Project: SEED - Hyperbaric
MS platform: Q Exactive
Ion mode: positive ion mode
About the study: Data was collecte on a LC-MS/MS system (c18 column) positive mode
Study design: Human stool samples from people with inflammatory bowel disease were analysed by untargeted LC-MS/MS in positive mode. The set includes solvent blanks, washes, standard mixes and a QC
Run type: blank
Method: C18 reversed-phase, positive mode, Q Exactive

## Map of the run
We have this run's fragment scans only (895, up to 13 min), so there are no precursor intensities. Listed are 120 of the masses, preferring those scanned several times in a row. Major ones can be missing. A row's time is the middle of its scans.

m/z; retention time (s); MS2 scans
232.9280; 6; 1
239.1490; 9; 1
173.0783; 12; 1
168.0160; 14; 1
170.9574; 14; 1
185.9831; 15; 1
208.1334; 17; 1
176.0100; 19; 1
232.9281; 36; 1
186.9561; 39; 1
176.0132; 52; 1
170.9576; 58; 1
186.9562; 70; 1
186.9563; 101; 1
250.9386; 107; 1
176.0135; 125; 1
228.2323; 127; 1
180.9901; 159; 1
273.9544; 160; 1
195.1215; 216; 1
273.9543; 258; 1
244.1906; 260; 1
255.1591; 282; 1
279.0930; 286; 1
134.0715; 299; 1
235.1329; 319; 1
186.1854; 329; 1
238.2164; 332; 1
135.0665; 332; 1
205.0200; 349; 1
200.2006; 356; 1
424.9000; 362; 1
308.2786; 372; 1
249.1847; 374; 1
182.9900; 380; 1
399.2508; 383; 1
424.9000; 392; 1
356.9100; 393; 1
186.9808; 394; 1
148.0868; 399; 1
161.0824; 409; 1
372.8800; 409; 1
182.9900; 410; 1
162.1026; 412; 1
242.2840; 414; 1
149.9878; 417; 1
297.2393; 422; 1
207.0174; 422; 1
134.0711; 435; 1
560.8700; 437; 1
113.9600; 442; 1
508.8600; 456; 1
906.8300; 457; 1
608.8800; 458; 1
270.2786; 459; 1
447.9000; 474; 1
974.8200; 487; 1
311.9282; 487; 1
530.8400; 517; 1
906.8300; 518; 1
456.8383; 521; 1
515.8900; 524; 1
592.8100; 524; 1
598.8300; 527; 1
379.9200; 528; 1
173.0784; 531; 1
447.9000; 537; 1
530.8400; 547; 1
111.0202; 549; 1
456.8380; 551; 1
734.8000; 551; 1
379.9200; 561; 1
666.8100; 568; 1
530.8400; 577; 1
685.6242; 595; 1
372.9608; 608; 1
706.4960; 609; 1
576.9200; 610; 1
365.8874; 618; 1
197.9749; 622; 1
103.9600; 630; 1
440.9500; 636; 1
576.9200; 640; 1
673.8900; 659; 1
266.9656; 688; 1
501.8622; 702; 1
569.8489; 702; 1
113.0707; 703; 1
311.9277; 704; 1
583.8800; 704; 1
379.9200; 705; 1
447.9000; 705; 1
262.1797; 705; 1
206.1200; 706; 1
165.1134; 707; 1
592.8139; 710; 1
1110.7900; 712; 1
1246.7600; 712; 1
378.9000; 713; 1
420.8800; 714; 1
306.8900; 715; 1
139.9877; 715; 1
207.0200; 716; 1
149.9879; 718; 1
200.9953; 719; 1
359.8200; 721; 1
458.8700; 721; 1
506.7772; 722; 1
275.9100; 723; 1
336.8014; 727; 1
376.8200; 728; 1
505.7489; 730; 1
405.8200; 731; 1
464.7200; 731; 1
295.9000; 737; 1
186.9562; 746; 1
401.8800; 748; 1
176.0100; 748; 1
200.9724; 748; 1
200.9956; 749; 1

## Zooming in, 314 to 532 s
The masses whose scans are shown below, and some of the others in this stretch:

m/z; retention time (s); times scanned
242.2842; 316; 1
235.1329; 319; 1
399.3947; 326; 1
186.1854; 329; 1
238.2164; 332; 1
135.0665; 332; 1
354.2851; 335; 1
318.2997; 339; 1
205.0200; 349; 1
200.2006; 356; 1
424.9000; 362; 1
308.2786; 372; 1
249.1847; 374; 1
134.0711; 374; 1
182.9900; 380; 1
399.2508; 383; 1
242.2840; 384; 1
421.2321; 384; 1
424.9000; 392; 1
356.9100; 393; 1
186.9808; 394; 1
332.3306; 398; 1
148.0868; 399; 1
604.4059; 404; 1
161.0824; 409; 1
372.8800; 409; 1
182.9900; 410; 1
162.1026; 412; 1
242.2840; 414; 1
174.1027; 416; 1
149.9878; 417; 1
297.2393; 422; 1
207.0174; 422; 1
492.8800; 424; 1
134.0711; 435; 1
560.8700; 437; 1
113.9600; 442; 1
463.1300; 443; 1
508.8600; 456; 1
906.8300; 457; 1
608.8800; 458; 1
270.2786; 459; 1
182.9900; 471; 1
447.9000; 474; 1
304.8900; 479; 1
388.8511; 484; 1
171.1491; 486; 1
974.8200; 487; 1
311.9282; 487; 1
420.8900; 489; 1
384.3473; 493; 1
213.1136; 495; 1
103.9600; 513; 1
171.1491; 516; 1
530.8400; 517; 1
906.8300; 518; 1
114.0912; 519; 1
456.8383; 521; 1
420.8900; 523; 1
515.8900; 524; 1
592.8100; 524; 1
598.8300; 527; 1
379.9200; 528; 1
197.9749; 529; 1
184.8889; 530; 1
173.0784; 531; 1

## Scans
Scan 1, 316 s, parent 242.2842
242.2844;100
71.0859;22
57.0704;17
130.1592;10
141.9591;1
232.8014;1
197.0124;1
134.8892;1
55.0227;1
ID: The ion is C16H36N+. Likely class: Organonitrogen compounds.
Peak assignments:
  57.0704: C4H9+
  71.0859: C5H11+
  130.1592: C8H20N+
  242.2844: C16H36N+ precursor

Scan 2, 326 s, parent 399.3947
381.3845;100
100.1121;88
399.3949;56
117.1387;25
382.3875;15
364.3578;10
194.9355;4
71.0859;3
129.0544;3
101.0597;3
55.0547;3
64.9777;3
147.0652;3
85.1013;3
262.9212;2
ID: The ion is C24H51N2O2+. Likely class: Fatty Acyls.
Peak assignments:
  100.1121: C6H14N+
  117.1387: C6H17N2+
  364.3578: C24H46NO+ (loss of H2O + NH3)
  381.3845: C24H49N2O+ (loss of H2O)
  399.3949: C24H51N2O2+ precursor

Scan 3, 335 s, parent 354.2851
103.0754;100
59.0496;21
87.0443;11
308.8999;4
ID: Likely formula C17H36O6 ([M+NH4]+, ion C17H40NO6+). Likely class: Organooxygen compounds.
Peak assignments:
  59.0496: C3H7O+
  87.0443: C4H7O2+
  103.0754: C5H11O2+
Structure candidates for C17H36O6 [M+NH4]+, most likely first:
  CCCCOCCOCCOCOCCOCCOCCCC (0.39)
  none of these (0.61)

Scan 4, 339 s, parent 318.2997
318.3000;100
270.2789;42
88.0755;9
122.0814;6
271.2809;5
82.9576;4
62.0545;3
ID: The ion is C18H40NO3+.
Peak assignments:
  88.0755: C4H10NO+
  122.0814: C4H12NO3+
  270.2789: C17H36NO+ (loss of CH4O2)
  318.3000: C18H40NO3+ precursor
Structure candidates for C18H39NO3 [M+H]+, most likely first:
  N,N-bis(2-hydroxyethyl)tetradecan-1-amine oxide, CCCCCCCCCCCCCC[N+]([O-])(CCO)CCO (0.27)
  none of these (0.73)

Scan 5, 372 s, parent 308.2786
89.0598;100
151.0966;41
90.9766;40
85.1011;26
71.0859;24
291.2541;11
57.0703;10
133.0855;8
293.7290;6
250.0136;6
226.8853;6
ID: Likely formula C16H34O4 ([M+NH4]+, ion C16H38NO4+).
Peak assignments:
  57.0703: C4H9+
  71.0859: C5H11+
  85.1011: C6H13+
  151.0966: C6H15O4+
  291.2541: C16H35O4+ (loss of NH3)
Structure candidates for C16H34O4 [M+NH4]+, most likely first:
  2-[2-(2-decoxyethoxy)ethoxy]ethanol, CCCCCCCCCCOCCOCCOCCO (0.49)
  2-[2-[2-(8-methylnonoxy)ethoxy]ethoxy]ethanol, CC(C)CCCCCCCOCCOCCOCCO (0.14)
  2-[2-[2-(3-methylnonoxy)ethoxy]ethoxy]ethanol, CCCCCCC(C)CCOCCOCCOCCO (0.06)
  2-[2-[2-(7-methylnonoxy)ethoxy]ethoxy]ethanol, CCC(C)CCCCCCOCCOCCOCCO (0.04)
  none of these (0.27)

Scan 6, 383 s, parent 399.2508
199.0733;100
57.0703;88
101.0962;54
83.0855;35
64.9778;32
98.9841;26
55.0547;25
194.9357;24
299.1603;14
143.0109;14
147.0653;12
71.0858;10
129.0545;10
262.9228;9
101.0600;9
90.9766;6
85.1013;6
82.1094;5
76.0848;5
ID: The ion is C18H40O7P+.
Peak assignments:
  55.0547: C4H7+
  57.0703: C4H9+
  71.0858: C5H11+
  83.0855: C6H11+
  85.1013: C6H13+
  98.9841: H4O4P+
  101.0600: C5H9O2+
  101.0962: C6H13O+
  129.0545: C6H9O3+
  143.0109: C2H8O5P+
  147.0653: C6H11O4+
  199.0733: C6H16O5P+

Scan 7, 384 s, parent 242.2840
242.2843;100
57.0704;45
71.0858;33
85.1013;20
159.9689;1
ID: The ion is C16H36N+. Likely class: Organonitrogen compounds.
Peak assignments:
  57.0704: C4H9+
  71.0858: C5H11+
  85.1013: C6H13+
  242.2843: C16H36N+ precursor

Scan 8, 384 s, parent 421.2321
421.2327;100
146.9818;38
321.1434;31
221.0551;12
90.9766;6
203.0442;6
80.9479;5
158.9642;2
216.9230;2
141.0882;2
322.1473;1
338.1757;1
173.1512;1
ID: Likely formula C18H39O7P ([M+Na]+, ion C18H39NaO7P+). Likely class: Organic phosphoric acids and derivatives.
Peak assignments:
  141.0882: C6H14NaO2+
  146.9818: C2H5NaO4P+
  203.0442: C6H13NaO4P+
  221.0551: C6H15NaO5P+
  321.1434: C12H27NaO6P+
  421.2327: C18H39NaO7P+ precursor
Structure candidates for C18H39O7P [M+Na]+, most likely first:
  Tri(butoxyethyl)phosphate, CCCCOCCOP(=O)(OCCOCCCC)OCCOCCCC (0.17)
  none of these (0.83)

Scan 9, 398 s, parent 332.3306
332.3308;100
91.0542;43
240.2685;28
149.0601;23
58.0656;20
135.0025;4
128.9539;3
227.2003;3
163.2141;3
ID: Benzyl-dimethyl-tetradecylammonium, CCCCCCCCCCCCCC[N+](C)(C)Cc1ccccc1 or a close isomer (C23H42N, [M]+). Likely class: Benzene and substituted derivatives.
Peak assignments:
  58.0656: C3H8N+
  91.0542: C7H7+
  240.2685: C16H34N+ (loss of C7H8)
  332.3308: C23H42N+ precursor

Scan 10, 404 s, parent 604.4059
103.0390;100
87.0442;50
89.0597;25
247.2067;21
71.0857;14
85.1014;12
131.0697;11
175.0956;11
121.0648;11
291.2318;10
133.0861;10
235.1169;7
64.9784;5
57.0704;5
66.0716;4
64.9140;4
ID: Likely formula C31H54O10 ([M+NH4]+, ion C31H58NO10+). Likely class: Phenol ethers.
Peak assignments:
  57.0704: C4H9+
  71.0857: C5H11+
  85.1014: C6H13+
  87.0442: C4H7O2+
  89.0597: C4H9O2+
  103.0390: C4H7O3+
  121.0648: C8H9O+
  131.0697: C6H11O3+
  133.0861: C6H13O3+
  235.1169: C10H19O6+
  247.2067: C17H27O+
  291.2318: C19H31O2+
Structure candidates for C31H54O10 [M+NH4]+, most likely first:
  CCCCCCCCCc1ccc(OCCOCCOCCOCCOCCOCCOCCOCC(=O)O)cc1 (0.50)
  CCC(C)CCC(CC)c1ccc(OCCOCCOCCOCCOCCOCCOCCOCC(=O)O)cc1 (0.07)
  none of these (0.43)

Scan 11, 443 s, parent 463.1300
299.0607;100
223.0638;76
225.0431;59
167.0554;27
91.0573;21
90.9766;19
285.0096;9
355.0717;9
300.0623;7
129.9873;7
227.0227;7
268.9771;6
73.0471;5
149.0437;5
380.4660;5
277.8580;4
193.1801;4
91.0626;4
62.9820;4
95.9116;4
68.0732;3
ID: Reads as siloxane background ion.

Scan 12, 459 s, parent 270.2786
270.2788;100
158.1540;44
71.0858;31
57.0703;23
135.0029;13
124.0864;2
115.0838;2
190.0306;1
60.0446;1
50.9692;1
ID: Likely formula C17H35NO ([M+H]+, ion C17H36NO+).
Peak assignments:
  57.0703: C4H9+
  71.0858: C5H11+
  158.1540: C9H20NO+
  270.2788: C17H36NO+ precursor
Structure candidates for C17H35NO [M+H]+, most likely first:
  N,N-bis(2-ethylhexyl)formamide, CCCCC(CC)CN(C=O)CC(CC)CCCC (0.24)
  N-octylnonanamide, CCCCCCCCNC(=O)CCCCCCCC (0.06)
  N,N-dioctylformamide, CCCCCCCCN(C=O)CCCCCCCC (0.04)
  none of these (0.66)

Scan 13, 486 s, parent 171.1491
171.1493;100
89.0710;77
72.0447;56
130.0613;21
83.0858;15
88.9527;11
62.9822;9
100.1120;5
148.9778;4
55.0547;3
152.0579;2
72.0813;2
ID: Likely formula C9H18N2O ([M+H]+, ion C9H19N2O+).
Peak assignments:
  55.0547: C4H7+
  72.0447: C3H6NO+ (loss of C6H13N)
  83.0858: C6H11+ (loss of C3H8N2O)
  89.0710: C3H9N2O+ (loss of C6H10)
  100.1120: C6H14N+ (loss of C3H5NO)
  171.1493: C9H19N2O+ precursor

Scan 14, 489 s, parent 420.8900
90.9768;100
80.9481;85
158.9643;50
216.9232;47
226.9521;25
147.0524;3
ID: Reads as inorganic or metal-containing ion.

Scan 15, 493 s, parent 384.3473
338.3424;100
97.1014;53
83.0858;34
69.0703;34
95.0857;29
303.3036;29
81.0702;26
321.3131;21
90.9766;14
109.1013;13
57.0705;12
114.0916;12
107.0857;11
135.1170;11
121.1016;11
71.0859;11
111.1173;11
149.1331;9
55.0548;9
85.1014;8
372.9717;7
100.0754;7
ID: Likely formula C23H45NO3 ([M+H]+, ion C23H46NO3+).
Peak assignments:
  55.0548: C4H7+
  57.0705: C4H9+
  69.0703: C5H9+
  71.0859: C5H11+
  81.0702: C6H9+
  83.0858: C6H11+
  85.1014: C6H13+
  95.0857: C7H11+
  97.1014: C7H13+
  100.0754: C5H10NO+
  107.0857: C8H11+
  109.1013: C8H13+
  111.1173: C8H15+
  114.0916: C6H12NO+
  121.1016: C9H13+
  135.1170: C10H15+
  149.1331: C11H17+
  338.3424: C22H44NO+ (loss of CH2O2)

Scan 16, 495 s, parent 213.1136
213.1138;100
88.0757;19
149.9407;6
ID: Ion formula probably C12H13N4+. Another ion of the same compound would help confirm this.

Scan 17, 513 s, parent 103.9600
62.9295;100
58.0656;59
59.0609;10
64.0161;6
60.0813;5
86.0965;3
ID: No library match. No formula scored well.

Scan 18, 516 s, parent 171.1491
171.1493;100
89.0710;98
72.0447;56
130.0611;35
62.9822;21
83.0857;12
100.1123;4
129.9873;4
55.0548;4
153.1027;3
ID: Likely formula C9H18N2O ([M+H]+, ion C9H19N2O+).
Peak assignments:
  55.0548: C4H7+
  72.0447: C3H6NO+ (loss of C6H13N)
  83.0857: C6H11+ (loss of C3H8N2O)
  89.0710: C3H9N2O+ (loss of C6H10)
  100.1123: C6H14N+ (loss of C3H5NO)
  171.1493: C9H19N2O+ precursor

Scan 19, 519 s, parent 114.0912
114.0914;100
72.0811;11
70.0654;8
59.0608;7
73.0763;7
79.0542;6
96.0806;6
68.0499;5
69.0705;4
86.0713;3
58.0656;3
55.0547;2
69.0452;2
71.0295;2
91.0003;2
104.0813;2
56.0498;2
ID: Likely formula C6H11NO ([M+H]+, ion C6H12NO+).
Peak assignments:
  55.0547: C4H7+ (loss of C2H5NO)
  56.0498: C3H6N+ (loss of C3H6O)
  58.0656: C3H8N+ (loss of C3H4O)
  68.0499: C4H6N+ (loss of C2H6O)
  69.0705: C5H9+ (loss of CH3NO)
  70.0654: C4H8N+ (loss of C2H4O)
  72.0811: C4H10N+ (loss of C2H2O)
  79.0542: C6H7+ (loss of H2O + NH3)
  96.0806: C6H10N+ (loss of H2O)
  114.0914: C6H12NO+ precursor
Structure candidates for C6H11NO [M+H]+, most likely first:
  Caprolactam, OC1=NCCCCC1 (0.24)
  3-iminohexan-2-one, CCCC(=N)C(C)=O (0.07)
  4-iminohexan-2-one, CCC(=N)CC(C)=O (0.04)
  none of these (0.65)

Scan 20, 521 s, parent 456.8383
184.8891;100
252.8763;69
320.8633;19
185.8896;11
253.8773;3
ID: Reads as inorganic or metal-containing ion.

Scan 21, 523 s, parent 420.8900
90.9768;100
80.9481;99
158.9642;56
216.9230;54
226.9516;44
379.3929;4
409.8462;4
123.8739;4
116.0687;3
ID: Reads as inorganic or metal-containing ion.

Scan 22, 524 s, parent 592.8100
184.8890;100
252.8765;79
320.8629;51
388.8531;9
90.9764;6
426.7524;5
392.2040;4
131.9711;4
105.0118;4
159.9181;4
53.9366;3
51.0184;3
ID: Reads as inorganic or metal-containing ion.

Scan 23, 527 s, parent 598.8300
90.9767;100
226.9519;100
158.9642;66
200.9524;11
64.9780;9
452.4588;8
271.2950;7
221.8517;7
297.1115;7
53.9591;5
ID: Reads as inorganic or metal-containing ion.

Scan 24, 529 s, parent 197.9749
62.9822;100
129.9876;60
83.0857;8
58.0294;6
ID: Reads as inorganic or metal-containing ion.

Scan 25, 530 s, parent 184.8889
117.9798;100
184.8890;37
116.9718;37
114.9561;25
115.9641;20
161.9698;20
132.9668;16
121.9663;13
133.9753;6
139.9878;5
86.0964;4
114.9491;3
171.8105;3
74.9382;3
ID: Reads as inorganic or metal-containing ion.

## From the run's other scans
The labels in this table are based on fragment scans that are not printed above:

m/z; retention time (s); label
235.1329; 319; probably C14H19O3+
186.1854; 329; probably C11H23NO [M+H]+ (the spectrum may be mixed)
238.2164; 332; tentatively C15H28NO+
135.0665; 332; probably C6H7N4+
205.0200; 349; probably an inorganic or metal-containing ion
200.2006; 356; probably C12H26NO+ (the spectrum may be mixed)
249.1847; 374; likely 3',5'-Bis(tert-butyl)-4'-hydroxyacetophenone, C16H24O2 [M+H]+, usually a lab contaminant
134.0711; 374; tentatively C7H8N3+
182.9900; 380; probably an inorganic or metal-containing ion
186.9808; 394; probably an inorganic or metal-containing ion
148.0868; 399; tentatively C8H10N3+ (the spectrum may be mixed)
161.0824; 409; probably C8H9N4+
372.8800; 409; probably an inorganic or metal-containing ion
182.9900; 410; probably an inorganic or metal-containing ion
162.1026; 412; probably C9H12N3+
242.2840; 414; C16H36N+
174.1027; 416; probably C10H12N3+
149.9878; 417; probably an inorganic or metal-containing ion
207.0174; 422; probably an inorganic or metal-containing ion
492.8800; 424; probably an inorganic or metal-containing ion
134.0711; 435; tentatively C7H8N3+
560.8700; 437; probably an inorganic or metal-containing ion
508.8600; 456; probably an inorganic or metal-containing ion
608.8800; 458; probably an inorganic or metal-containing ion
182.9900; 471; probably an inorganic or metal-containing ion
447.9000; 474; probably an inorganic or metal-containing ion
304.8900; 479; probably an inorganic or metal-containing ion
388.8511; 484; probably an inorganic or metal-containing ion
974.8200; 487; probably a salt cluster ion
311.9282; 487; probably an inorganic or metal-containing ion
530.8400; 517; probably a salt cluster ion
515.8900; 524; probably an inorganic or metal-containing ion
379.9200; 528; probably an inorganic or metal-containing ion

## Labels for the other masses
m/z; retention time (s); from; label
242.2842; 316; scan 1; C16H36N+
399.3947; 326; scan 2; C24H51N2O2+
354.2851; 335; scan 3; probably C17H36O6 [M+NH4]+
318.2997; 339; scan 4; C18H40NO3+
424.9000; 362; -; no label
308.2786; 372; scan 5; probably C16H34O4 [M+NH4]+
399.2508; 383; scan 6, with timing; probably [M+H]+ of the molecule that gives 421.2321 (C18H39O7P)
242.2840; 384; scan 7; C16H36N+
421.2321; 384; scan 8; probably C18H39O7P [M+Na]+
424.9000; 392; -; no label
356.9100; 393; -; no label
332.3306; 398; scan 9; Benzyl-dimethyl-tetradecylammonium or an isomer, C23H42N [M]+, usually a lab contaminant
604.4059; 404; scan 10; probably C31H54O10 [M+NH4]+
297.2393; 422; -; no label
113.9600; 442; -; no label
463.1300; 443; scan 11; probably a siloxane background ion
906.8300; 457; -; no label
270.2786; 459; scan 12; probably C17H35NO [M+H]+
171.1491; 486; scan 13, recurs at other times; probably C9H18N2O [M+H]+ (perhaps background, or a peak's tail)
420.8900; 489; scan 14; probably an inorganic or metal-containing ion
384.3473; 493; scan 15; probably C23H45NO3 [M+H]+
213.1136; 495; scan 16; tentatively C12H13N4+
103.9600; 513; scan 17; no label
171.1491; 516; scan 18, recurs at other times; probably C9H18N2O [M+H]+ (perhaps background, or a peak's tail)
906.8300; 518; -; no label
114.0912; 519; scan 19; probably C6H11NO [M+H]+
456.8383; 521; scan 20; probably an inorganic or metal-containing ion
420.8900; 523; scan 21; probably an inorganic or metal-containing ion
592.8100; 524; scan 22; probably an inorganic or metal-containing ion
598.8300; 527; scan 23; probably an inorganic or metal-containing ion
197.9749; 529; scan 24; probably an inorganic or metal-containing ion
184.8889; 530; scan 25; probably an inorganic or metal-containing ion
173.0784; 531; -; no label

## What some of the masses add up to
- At 384 s, 2 masses probably come from one molecule, C18H39O7P: 421.2321 [M+Na]+ and 399.2508 [M+H]+.